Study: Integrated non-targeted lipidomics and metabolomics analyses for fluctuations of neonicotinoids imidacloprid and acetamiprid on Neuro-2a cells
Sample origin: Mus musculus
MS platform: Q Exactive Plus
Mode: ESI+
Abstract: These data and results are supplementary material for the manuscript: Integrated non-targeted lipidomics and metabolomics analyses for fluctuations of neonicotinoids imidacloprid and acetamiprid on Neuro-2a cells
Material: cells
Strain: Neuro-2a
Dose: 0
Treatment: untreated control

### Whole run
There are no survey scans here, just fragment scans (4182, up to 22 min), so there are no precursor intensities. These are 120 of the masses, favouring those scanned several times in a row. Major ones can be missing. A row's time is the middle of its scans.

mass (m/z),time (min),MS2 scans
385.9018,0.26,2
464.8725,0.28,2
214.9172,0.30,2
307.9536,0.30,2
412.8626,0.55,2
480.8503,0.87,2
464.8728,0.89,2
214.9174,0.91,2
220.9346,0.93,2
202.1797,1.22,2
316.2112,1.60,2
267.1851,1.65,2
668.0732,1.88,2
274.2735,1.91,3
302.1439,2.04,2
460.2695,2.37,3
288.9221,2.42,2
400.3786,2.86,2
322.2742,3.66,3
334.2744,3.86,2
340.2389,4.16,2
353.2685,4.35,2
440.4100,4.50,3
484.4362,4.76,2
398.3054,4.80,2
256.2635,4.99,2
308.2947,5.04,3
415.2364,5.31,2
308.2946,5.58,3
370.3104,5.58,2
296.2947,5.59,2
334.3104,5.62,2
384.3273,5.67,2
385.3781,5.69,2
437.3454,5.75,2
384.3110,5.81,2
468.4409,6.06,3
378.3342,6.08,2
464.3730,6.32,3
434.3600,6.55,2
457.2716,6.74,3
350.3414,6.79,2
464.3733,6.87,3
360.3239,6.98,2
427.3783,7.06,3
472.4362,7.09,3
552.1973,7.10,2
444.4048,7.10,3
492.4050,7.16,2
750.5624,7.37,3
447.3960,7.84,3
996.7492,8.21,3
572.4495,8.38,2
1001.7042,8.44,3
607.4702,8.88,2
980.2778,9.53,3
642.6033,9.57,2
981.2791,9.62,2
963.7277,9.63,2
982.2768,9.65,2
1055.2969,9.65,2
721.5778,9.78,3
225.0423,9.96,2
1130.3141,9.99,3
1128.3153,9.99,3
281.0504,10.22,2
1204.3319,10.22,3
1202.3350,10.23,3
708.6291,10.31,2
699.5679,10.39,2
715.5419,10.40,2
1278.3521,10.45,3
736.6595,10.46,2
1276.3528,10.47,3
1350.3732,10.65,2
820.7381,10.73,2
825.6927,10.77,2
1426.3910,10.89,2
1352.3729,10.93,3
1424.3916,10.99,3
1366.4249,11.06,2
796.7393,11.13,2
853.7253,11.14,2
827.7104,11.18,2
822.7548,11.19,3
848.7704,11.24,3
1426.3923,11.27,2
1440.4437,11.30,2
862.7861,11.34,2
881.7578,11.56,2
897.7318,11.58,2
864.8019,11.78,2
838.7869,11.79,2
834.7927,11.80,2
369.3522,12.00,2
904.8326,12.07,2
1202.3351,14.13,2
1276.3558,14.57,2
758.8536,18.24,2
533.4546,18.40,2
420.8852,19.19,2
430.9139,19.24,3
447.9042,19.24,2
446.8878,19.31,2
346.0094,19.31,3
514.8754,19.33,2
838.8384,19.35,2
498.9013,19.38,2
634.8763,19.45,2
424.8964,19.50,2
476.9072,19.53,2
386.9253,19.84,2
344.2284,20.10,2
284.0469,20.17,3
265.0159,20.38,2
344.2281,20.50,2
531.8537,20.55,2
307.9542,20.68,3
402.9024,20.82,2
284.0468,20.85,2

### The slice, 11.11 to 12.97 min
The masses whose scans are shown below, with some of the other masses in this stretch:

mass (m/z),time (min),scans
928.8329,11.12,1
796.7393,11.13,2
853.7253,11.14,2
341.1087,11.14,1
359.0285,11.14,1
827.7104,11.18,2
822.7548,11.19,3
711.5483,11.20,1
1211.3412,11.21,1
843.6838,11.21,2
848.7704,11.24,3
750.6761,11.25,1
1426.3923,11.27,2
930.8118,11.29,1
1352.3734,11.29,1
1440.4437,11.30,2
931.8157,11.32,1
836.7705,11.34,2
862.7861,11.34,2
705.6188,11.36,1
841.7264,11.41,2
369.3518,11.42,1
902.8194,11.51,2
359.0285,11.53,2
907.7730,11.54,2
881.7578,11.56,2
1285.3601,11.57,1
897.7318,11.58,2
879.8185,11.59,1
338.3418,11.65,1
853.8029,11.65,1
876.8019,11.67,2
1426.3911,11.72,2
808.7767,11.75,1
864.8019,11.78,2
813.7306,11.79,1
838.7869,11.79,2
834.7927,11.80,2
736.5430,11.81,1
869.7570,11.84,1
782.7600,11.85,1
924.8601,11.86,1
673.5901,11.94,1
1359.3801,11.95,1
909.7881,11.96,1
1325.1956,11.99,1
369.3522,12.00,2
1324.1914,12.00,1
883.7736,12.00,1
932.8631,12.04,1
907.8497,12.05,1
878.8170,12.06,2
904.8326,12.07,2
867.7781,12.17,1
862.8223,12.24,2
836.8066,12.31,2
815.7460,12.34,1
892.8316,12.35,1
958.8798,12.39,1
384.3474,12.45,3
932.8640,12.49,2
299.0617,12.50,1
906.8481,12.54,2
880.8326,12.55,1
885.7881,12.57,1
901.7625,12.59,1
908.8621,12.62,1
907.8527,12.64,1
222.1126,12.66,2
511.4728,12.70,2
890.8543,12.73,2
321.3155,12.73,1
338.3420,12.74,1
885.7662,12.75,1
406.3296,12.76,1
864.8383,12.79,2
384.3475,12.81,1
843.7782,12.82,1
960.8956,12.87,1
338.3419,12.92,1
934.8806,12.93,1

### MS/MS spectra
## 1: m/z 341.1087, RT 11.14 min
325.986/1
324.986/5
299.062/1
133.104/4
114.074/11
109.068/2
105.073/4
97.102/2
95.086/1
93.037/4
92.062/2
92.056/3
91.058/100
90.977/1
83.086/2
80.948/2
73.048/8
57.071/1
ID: Candidate ion formulas, none certain: C15H22N2O3PS+ 0.13.

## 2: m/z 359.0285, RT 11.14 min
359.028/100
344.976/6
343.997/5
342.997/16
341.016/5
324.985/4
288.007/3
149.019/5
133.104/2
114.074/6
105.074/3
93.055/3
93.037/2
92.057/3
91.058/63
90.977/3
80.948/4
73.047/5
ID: Candidate ion formulas, none certain: C14H16ClN2O3S2+ 0.08.

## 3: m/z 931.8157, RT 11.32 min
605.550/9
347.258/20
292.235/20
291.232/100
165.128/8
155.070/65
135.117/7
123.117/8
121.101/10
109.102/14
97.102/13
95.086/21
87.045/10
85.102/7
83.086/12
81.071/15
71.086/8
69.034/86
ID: Low-mass fragments fit 135.117 C10H15+, 121.101 C9H13+, 109.102 C8H13+, 97.102 C7H13+, 95.086 C7H11+, 87.045 C4H7O2+, 85.102 C6H13+, 83.086 C6H11+, 81.071 C6H9+, 71.086 C5H11+, 69.034 C4H5O+.

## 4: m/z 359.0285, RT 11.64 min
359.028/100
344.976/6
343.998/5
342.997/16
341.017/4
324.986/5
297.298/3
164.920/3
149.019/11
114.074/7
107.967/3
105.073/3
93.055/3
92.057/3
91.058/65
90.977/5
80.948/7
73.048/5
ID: Candidate ion formulas, none certain: C14H16ClN2O3S2+ 0.11.

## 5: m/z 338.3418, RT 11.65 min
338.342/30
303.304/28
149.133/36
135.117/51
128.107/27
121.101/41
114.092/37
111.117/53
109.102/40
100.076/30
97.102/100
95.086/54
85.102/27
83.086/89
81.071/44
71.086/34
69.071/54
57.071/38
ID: Ion C22H44NO+, likely [M+H]+ of C22H43NO; structure open. Confidence 0.96.
Peaks: 57.071 = C4H9+ | 69.071 = C5H9+ | 71.086 = C5H11+ | 81.071 = C6H9+ | 83.086 = C6H11+ | 85.102 = C6H13+ | 95.086 = C7H11+ | 97.102 = C7H13+ | 100.076 = C5H10NO+ | 109.102 = C8H13+ | 111.117 = C8H15+ | 114.092 = C6H12NO+ | 121.101 = C9H13+ | 128.107 = C7H14NO+ | 135.117 = C10H15+ | 149.133 = C11H17+ | 303.304 = C22H39+ (H2O + NH3 lost) | 338.342 = C22H44NO+ (precursor)

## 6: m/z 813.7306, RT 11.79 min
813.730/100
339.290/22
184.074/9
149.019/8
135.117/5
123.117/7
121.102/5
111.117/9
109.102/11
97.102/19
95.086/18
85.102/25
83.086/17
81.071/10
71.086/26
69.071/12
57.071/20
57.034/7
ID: Low-mass fragments fit 135.117 C10H15+, 121.102 C9H13+, 111.117 C8H15+, 109.102 C8H13+, 97.102 C7H13+, 95.086 C7H11+, 85.102 C6H13+, 83.086 C6H11+, 81.071 C6H9+, 71.086 C5H11+, 69.071 C5H9+, 57.071 C4H9+, 57.034 C3H5O+.

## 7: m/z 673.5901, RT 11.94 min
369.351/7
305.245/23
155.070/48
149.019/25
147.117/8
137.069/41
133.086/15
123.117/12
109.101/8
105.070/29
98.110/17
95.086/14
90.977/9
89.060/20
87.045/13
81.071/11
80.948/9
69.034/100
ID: Tentatively the lipid CE 18:1 (C45H78O2, [M+Na]+). Another ion of the same compound would help confirm this. Confidence 0.67.
Peaks: 69.034 = C4H5O+ | 81.071 = C6H9+ | 87.045 = C4H7O2+ | 95.086 = C7H11+ | 105.070 = C8H9+ | 109.101 = C8H13+ | 147.117 = C11H15+ | 305.245 = C18H34NaO2+

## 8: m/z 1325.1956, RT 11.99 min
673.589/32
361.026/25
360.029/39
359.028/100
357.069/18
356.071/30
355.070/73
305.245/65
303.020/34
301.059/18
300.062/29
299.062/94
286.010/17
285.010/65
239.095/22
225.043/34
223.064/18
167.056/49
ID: Likely siloxane background ion. Confidence 0.95.

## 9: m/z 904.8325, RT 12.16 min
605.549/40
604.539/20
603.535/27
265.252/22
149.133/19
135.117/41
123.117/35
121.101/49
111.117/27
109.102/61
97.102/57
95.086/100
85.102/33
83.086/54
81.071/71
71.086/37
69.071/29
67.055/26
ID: Level 3: TG 54:2 | C57H106O6 | [M+NH4]+.
Peaks: 67.055 = C5H7+ | 69.071 = C5H9+ | 71.086 = C5H11+ | 81.071 = C6H9+ | 83.086 = C6H11+ | 85.102 = C6H13+ | 95.086 = C7H11+ | 97.102 = C7H13+ | 109.102 = C8H13+ | 111.117 = C8H15+ | 121.101 = C9H13+ | 135.117 = C10H15+ | 149.133 = C11H17+ | 265.252 = C18H33O+ | 603.535 = C39H71O4+

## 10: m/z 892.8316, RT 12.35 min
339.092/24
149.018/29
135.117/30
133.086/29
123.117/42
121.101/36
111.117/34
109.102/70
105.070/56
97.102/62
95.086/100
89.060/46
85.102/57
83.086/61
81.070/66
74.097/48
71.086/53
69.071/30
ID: Composition C56H110NO6+; not identified further. Confidence 0.96.
Peaks: 69.071 = C5H9+ | 71.086 = C5H11+ | 81.070 = C6H9+ | 83.086 = C6H11+ | 85.102 = C6H13+ | 95.086 = C7H11+ | 97.102 = C7H13+ | 105.070 = C8H9+ | 109.102 = C8H13+ | 111.117 = C8H15+ | 121.101 = C9H13+ | 135.117 = C10H15+

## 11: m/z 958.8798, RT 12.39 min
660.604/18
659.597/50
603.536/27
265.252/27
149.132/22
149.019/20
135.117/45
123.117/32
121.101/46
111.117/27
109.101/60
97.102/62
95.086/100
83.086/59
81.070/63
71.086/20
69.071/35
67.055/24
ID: [M+NH4]+ of TG 58:3, C61H112O6 (rule-based lipid annotation).
Peaks: 67.055 = C5H7+ | 69.071 = C5H9+ | 71.086 = C5H11+ | 81.070 = C6H9+ | 83.086 = C6H11+ | 95.086 = C7H11+ | 97.102 = C7H13+ | 109.101 = C8H13+ | 111.117 = C8H15+ | 121.101 = C9H13+ | 135.117 = C10H15+ | 149.132 = C11H17+ | 603.536 = C39H71O4+ | 659.597 = C43H79O4+

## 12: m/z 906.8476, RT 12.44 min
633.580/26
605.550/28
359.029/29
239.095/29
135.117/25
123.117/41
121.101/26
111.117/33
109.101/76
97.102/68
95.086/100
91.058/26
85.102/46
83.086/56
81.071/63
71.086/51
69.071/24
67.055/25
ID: Composition C57H112NO6+; not identified further. Confidence 0.97. Class: Glycerolipids.
Peaks: 67.055 = C5H7+ | 69.071 = C5H9+ | 71.086 = C5H11+ | 81.071 = C6H9+ | 83.086 = C6H11+ | 85.102 = C6H13+ | 95.086 = C7H11+ | 97.102 = C7H13+ | 109.101 = C8H13+ | 111.117 = C8H15+ | 121.101 = C9H13+ | 135.117 = C10H15+ | 605.550 = C39H73O4+

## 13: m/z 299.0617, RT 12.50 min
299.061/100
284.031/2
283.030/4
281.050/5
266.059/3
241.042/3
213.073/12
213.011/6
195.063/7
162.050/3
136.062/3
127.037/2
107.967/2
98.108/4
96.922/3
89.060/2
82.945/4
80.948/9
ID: Low-mass fragments fit 89.060 C4H9O2+.

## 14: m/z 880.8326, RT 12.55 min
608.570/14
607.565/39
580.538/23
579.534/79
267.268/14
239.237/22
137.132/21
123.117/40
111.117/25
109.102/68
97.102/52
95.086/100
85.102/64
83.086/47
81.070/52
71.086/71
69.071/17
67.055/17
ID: Lipid: TG 52:0 (C55H106O6, [M+NH4]+).
Peaks: 67.055 = C5H7+ | 69.071 = C5H9+ | 71.086 = C5H11+ | 81.070 = C6H9+ | 83.086 = C6H11+ | 85.102 = C6H13+ | 95.086 = C7H11+ | 97.102 = C7H13+ | 109.102 = C8H13+ | 111.117 = C8H15+ | 137.132 = C10H17+ | 239.237 = C16H31O+ | 267.268 = C18H35O+ | 579.534 = C37H71O4+

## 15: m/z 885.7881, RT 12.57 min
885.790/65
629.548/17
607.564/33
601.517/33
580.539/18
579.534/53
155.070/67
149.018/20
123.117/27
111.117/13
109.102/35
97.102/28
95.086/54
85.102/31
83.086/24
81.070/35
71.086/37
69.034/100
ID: Appears at about the same time as scan 14, and the two masses fit one molecule, C55H106O6, as [M+NH4]+ there and [M+Na]+ here. That would make the ion C55H106NaO6+.
Peaks: 69.034 = C4H5O+ | 71.086 = C5H11+ | 81.070 = C6H9+ | 83.086 = C6H11+ | 85.102 = C6H13+ | 95.086 = C7H11+ | 97.102 = C7H13+ | 109.102 = C8H13+ | 111.117 = C8H15+ | 155.070 = C8H11O3+ | 601.517 = C37H70NaO4+ | 607.564 = C37H76NaO4+ | 629.548 = C39H74NaO4+ | 885.790 = C55H106NaO6+ (precursor)

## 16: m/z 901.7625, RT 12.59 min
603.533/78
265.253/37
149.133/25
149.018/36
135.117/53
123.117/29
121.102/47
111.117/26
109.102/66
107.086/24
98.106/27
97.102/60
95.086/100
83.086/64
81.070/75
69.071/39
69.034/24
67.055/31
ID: Appears at about the same time as scan 14, and the two masses fit one molecule, C55H106O6, as [M+NH4]+ there and [M+K]+ here. That would make the ion C55H106KO6+.
Peaks: 67.055 = C5H7+ | 69.034 = C4H5O+ | 69.071 = C5H9+ | 81.070 = C6H9+ | 83.086 = C6H11+ | 95.086 = C7H11+ | 97.102 = C7H13+ | 107.086 = C8H11+ | 109.102 = C8H13+ | 111.117 = C8H15+ | 121.102 = C9H13+ | 135.117 = C10H15+ | 149.133 = C11H17+ | 265.253 = C18H33O+

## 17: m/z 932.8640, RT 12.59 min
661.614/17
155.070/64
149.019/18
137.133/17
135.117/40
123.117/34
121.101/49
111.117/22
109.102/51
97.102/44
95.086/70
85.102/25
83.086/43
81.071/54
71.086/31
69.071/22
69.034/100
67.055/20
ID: Ion C59H114NO6+, likely [M+NH4]+ of C59H110O6; structure open. Confidence 0.98. Class: Glycerolipids.
Peaks: 67.055 = C5H7+ | 69.034 = C4H5O+ | 69.071 = C5H9+ | 71.086 = C5H11+ | 81.071 = C6H9+ | 83.086 = C6H11+ | 85.102 = C6H13+ | 95.086 = C7H11+ | 97.102 = C7H13+ | 109.102 = C8H13+ | 111.117 = C8H15+ | 121.101 = C9H13+ | 135.117 = C10H15+ | 137.133 = C10H17+ | 155.070 = C8H11O3+ | 661.614 = C43H81O4+

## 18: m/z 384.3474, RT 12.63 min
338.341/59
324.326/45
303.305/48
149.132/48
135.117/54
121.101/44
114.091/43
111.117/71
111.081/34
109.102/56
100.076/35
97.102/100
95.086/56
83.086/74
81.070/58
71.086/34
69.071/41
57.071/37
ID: Ion C23H46NO3+, likely [M+H]+ of C23H45NO3; structure open. Confidence 0.96.
Peaks: 57.071 = C4H9+ | 69.071 = C5H9+ | 71.086 = C5H11+ | 81.070 = C6H9+ | 83.086 = C6H11+ | 95.086 = C7H11+ | 97.102 = C7H13+ | 100.076 = C5H10NO+ | 109.102 = C8H13+ | 111.081 = C7H11O+ | 111.117 = C8H15+ | 114.091 = C6H12NO+ | 121.101 = C9H13+ | 135.117 = C10H15+ | 149.132 = C11H17+ | 303.305 = C22H39+ | 324.326 = C21H42NO+ (C2H4O2 lost)

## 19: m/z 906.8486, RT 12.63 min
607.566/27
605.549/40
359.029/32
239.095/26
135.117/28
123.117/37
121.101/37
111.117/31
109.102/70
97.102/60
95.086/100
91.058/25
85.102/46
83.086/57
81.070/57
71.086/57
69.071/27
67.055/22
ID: Composition C57H112NO6+; not identified further. Confidence 0.97.
Peaks: 67.055 = C5H7+ | 69.071 = C5H9+ | 71.086 = C5H11+ | 81.070 = C6H9+ | 83.086 = C6H11+ | 85.102 = C6H13+ | 95.086 = C7H11+ | 97.102 = C7H13+ | 109.102 = C8H13+ | 111.117 = C8H15+ | 121.101 = C9H13+ | 135.117 = C10H15+ | 607.566 = C39H75O4+

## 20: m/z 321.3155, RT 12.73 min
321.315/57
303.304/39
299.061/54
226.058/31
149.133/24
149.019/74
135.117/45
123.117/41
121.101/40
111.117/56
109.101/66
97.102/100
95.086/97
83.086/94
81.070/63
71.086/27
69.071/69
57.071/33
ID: Composition C22H41O+; not identified further. Confidence 0.99.
Peaks: 57.071 = C4H9+ | 69.071 = C5H9+ | 71.086 = C5H11+ | 81.070 = C6H9+ | 83.086 = C6H11+ | 95.086 = C7H11+ | 97.102 = C7H13+ | 109.101 = C8H13+ | 111.117 = C8H15+ | 121.101 = C9H13+ | 135.117 = C10H15+ | 149.133 = C11H17+ | 321.315 = C22H41O+ (precursor)

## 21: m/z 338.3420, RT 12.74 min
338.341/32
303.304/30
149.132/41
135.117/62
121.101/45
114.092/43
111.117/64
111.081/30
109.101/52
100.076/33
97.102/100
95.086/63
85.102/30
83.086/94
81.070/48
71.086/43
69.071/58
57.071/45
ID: [M+H]+ of FA 22:1 amide, C22H43NO; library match, given at the level the spectrum supports.
Peaks: 57.071 = C4H9+ | 69.071 = C5H9+ | 71.086 = C5H11+ | 81.070 = C6H9+ | 83.086 = C6H11+ | 85.102 = C6H13+ | 95.086 = C7H11+ | 97.102 = C7H13+ | 100.076 = C5H10NO+ | 109.101 = C8H13+ | 111.081 = C7H11O+ | 111.117 = C8H15+ | 114.092 = C6H12NO+ | 121.101 = C9H13+ | 135.117 = C10H15+ | 149.132 = C11H17+ | 303.304 = C22H39+ (H2O + NH3 lost) | 338.341 = C22H44NO+ (precursor)

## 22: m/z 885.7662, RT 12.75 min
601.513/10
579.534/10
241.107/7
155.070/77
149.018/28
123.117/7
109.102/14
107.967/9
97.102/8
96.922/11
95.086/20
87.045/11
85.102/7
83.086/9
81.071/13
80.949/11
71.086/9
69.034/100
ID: Low-mass fragments fit 109.102 C8H13+, 97.102 C7H13+, 95.086 C7H11+, 87.045 C4H7O2+, 85.102 C6H13+, 83.086 C6H11+, 81.071 C6H9+, 71.086 C5H11+, 69.034 C4H5O+.

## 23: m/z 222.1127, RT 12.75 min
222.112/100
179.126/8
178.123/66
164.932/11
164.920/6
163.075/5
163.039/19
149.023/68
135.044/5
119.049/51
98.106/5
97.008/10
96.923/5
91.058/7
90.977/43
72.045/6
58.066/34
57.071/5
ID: Composition C12H16NO3+; not identified further. Confidence 1.00.
Peaks: 57.071 = C4H9+ | 58.066 = C3H8N+ | 72.045 = C3H6NO+ | 119.049 = C8H7O+ | 135.044 = C8H7O2+ (C4H9NO lost) | 149.023 = C8H5O3+ (C4H11N lost) | 163.039 = C9H7O3+ (C3H9N lost) | 163.075 = C10H11O2+ (C2H5NO lost) | 178.123 = C11H16NO+ (CO2 lost) | 222.112 = C12H16NO3+ (precursor)
Candidates for C12H16NO3 [M]+, with the chance of each: C[N+](C)(C)CC(=O)c1ccc(C(=O)O)cc1 (in silico), p=0.09 | C[N+](C)(C)C(C(=O)O)C(=O)c1ccccc1 (in silico), p=0.07 | something else, p=0.84

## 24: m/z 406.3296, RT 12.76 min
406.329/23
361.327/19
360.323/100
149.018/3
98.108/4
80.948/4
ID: Composition C23H45NNaO3+; not identified further. Another ion of the same compound would help confirm this. Confidence 0.95.
Peaks: 360.323 = C22H43NNaO+ (CH2O2 lost) | 406.329 = C23H45NNaO3+ (precursor)

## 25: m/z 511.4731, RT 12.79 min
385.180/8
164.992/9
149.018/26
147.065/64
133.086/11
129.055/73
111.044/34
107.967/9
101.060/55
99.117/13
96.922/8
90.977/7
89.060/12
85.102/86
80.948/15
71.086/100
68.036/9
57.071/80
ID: Composition C32H63O4+; not identified further. Confidence 0.98.
Peaks: 57.071 = C4H9+ | 71.086 = C5H11+ | 85.102 = C6H13+ | 99.117 = C7H15+ | 101.060 = C5H9O2+ | 111.044 = C6H7O2+ | 129.055 = C6H9O3+ | 147.065 = C6H11O4+

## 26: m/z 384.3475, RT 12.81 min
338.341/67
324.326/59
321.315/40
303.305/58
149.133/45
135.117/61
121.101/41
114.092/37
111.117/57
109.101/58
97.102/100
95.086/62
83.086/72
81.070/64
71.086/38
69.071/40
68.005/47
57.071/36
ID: Ion C23H46NO3+, likely [M+H]+ of C23H45NO3; structure open. Confidence 0.96.
Peaks: 57.071 = C4H9+ | 69.071 = C5H9+ | 71.086 = C5H11+ | 81.070 = C6H9+ | 83.086 = C6H11+ | 95.086 = C7H11+ | 97.102 = C7H13+ | 109.101 = C8H13+ | 111.117 = C8H15+ | 114.092 = C6H12NO+ | 121.101 = C9H13+ | 135.117 = C10H15+ | 149.133 = C11H17+ | 303.305 = C22H39+ | 321.315 = C22H41O+ (CH5NO2 lost) | 324.326 = C21H42NO+ (C2H4O2 lost) | 338.341 = C22H44NO+ (CH2O2 lost)

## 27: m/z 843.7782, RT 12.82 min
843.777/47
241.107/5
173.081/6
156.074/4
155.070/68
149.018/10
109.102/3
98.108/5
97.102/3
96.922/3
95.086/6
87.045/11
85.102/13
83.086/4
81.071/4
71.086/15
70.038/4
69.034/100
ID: Best ion formula, uncertain: C53H104NaO5+.
Peaks: 69.034 = C4H5O+ | 71.086 = C5H11+ | 81.071 = C6H9+ | 85.102 = C6H13+ | 87.045 = C4H7O2+ | 95.086 = C7H11+ | 155.070 = C8H11O3+ | 173.081 = C8H13O4+ | 843.777 = C53H104NaO5+ (precursor)

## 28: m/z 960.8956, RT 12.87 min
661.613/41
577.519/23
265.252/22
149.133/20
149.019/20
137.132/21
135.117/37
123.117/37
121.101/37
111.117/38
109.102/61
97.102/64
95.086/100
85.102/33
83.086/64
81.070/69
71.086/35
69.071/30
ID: triacylglycerol; TG 58:2; C61H114O6; [M+NH4]+.
Peaks: 69.071 = C5H9+ | 71.086 = C5H11+ | 81.070 = C6H9+ | 83.086 = C6H11+ | 85.102 = C6H13+ | 95.086 = C7H11+ | 97.102 = C7H13+ | 109.102 = C8H13+ | 111.117 = C8H15+ | 121.101 = C9H13+ | 135.117 = C10H15+ | 137.132 = C10H17+ | 149.133 = C11H17+ | 265.252 = C18H33O+ | 577.519 = C37H69O4+ | 661.613 = C43H81O4+

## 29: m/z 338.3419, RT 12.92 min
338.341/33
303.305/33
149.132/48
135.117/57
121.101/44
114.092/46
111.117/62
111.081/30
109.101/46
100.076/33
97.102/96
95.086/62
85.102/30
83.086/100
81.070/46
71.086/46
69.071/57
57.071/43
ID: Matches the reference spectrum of FA 22:1 amide: C22H43NO, ion [M+H]+. The chain is known only by its carbons and double bonds.
Peaks: 57.071 = C4H9+ | 69.071 = C5H9+ | 71.086 = C5H11+ | 81.070 = C6H9+ | 83.086 = C6H11+ | 85.102 = C6H13+ | 95.086 = C7H11+ | 97.102 = C7H13+ | 100.076 = C5H10NO+ | 109.101 = C8H13+ | 111.081 = C7H11O+ | 111.117 = C8H15+ | 114.092 = C6H12NO+ | 121.101 = C9H13+ | 135.117 = C10H15+ | 149.132 = C11H17+ | 303.305 = C22H39+ (H2O + NH3 lost) | 338.341 = C22H44NO+ (precursor)

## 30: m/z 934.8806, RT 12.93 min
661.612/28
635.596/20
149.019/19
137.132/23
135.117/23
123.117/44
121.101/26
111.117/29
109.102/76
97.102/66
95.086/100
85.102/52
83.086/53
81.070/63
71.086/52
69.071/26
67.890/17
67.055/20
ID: Lipid: TG 56:1 (C59H112O6, [M+NH4]+).
Peaks: 67.055 = C5H7+ | 69.071 = C5H9+ | 71.086 = C5H11+ | 81.070 = C6H9+ | 83.086 = C6H11+ | 85.102 = C6H13+ | 95.086 = C7H11+ | 97.102 = C7H13+ | 109.102 = C8H13+ | 111.117 = C8H15+ | 121.101 = C9H13+ | 135.117 = C10H15+ | 137.132 = C10H17+ | 661.612 = C43H81O4+

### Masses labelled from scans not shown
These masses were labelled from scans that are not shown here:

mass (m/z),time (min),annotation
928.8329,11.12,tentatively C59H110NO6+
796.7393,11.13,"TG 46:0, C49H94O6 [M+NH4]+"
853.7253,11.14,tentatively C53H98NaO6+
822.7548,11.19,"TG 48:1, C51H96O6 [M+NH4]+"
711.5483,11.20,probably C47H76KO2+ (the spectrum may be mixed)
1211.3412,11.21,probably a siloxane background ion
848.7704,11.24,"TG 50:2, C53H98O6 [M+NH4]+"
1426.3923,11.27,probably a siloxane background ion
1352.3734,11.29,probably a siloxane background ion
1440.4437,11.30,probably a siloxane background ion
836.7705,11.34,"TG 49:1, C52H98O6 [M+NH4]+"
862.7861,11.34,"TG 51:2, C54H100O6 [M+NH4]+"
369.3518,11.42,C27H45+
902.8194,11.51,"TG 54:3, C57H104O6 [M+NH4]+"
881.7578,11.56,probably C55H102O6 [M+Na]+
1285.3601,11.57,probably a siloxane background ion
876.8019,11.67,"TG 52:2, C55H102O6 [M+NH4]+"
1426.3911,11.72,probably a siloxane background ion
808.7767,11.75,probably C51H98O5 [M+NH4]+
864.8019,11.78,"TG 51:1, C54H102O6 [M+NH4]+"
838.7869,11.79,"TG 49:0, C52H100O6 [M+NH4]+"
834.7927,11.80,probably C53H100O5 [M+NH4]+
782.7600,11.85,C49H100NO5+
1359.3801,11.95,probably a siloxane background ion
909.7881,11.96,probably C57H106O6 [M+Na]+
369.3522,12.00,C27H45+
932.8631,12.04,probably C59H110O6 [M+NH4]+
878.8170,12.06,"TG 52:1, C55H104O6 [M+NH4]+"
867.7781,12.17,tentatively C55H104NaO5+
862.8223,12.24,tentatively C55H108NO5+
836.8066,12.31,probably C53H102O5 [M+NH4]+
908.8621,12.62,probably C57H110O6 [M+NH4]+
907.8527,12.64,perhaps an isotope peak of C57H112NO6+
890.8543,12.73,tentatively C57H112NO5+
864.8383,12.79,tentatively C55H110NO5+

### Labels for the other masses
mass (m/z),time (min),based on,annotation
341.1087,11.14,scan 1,unknown
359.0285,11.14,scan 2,unknown
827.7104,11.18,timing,probably [M+Na]+ of the molecule that gives 822.7548 (TG 48:1)
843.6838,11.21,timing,probably [M+K]+ of the molecule that gives 822.7548 (TG 48:1)
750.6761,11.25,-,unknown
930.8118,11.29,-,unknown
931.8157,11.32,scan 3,unknown
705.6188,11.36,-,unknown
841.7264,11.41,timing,probably [M+Na]+ of the molecule that gives 836.7705 (TG 49:1)
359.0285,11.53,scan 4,unknown
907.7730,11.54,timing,probably [M+Na]+ of the molecule that gives 902.8194 (TG 54:3)
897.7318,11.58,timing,probably [M+K]+ of the molecule that gives 881.7578 (C55H102O6)
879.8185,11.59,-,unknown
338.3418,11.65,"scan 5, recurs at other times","probably C22H43NO [M+H]+ (perhaps background, or a peak's tail)"
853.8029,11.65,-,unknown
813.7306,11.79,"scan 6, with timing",probably [M+Na]+ of the molecule that gives 808.7767 (C51H98O5)
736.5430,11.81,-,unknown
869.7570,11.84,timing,probably [M+Na]+ of the molecule that gives 864.8019 (TG 51:1)
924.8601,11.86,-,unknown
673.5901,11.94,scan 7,"tentatively CE 18:1, C45H78O2 [M+Na]+"
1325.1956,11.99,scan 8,probably a siloxane background ion
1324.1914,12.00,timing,probably [2M+Na]+ of the molecule that gives 673.5901 (tentatively CE 18:1)
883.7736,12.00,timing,probably [M+Na]+ of the molecule that gives 878.8170 (TG 52:1)
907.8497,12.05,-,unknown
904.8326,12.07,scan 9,"TG 54:2, C57H106O6 [M+NH4]+"
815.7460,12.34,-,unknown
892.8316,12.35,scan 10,C56H110NO6+
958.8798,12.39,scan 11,"TG 58:3, C61H112O6 [M+NH4]+"
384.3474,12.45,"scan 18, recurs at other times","probably C23H45NO3 [M+H]+ (perhaps background, or a peak's tail)"
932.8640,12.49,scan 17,probably C59H110O6 [M+NH4]+
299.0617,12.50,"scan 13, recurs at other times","unknown (perhaps background, or a peak's tail)"
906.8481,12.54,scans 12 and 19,C57H112NO6+
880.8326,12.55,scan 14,"TG 52:0, C55H106O6 [M+NH4]+"
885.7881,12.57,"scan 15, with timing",probably [M+Na]+ of the molecule that gives 880.8326 (TG 52:0)
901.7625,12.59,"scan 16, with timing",probably [M+K]+ of the molecule that gives 880.8326 (TG 52:0)
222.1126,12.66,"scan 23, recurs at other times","C12H16NO3+ (perhaps background, or a peak's tail)"
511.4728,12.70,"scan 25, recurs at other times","C32H63O4+ (perhaps background, or a peak's tail)"
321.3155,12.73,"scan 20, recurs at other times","C22H41O+ (perhaps background, or a peak's tail)"
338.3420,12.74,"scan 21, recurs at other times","putatively FA 22:1 amide, C22H43NO [M+H]+, usually a lab contaminant (perhaps background, or a peak's tail)"
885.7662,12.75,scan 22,unknown
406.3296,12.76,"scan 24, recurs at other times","probably C23H45NNaO3+ (perhaps background, or a peak's tail)"
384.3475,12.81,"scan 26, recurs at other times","probably C23H45NO3 [M+H]+ (perhaps background, or a peak's tail)"
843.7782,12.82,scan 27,tentatively C53H104NaO5+
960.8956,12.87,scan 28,"TG 58:2, C61H114O6 [M+NH4]+"
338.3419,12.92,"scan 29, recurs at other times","putatively FA 22:1 amide, C22H43NO [M+H]+, usually a lab contaminant (perhaps background, or a peak's tail)"
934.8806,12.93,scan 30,"TG 56:1, C59H112O6 [M+NH4]+"

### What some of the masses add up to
- At 11.19 min, 3 masses probably come from one molecule, TG 48:1 (C51H96O6): 822.7548 [M+NH4]+, 827.7104 [M+Na]+ and 843.6838 [M+K]+.
- At 11.34 min, 2 masses probably come from one molecule, TG 49:1 (C52H98O6): 836.7705 [M+NH4]+ and 841.7264 [M+Na]+.
- At 11.51 min, 2 masses probably come from one molecule, TG 54:3 (C57H104O6): 902.8194 [M+NH4]+ and 907.7730 [M+Na]+.
- At 11.56 min, 2 masses probably come from one molecule, C55H102O6: 881.7578 [M+Na]+ and 897.7318 [M+K]+.
- At 11.75 min, 2 masses probably come from one molecule, C51H98O5: 808.7767 [M+NH4]+ and 813.7306 [M+Na]+.
- At 11.78 min, 2 masses probably come from one molecule, TG 51:1 (C54H102O6): 864.8019 [M+NH4]+ and 869.7570 [M+Na]+.
- At 11.94 min, 2 masses probably come from one molecule, tentatively CE 18:1 (C45H78O2): 673.5901 [M+Na]+ and 1324.1914 [2M+Na]+.
- At 12.06 min, 2 masses probably come from one molecule, TG 52:1 (C55H104O6): 878.8170 [M+NH4]+ and 883.7736 [M+Na]+.
- At 12.55 min, 3 masses probably come from one molecule, TG 52:0 (C55H106O6): 880.8326 [M+NH4]+, 885.7881 [M+Na]+ and 901.7625 [M+K]+.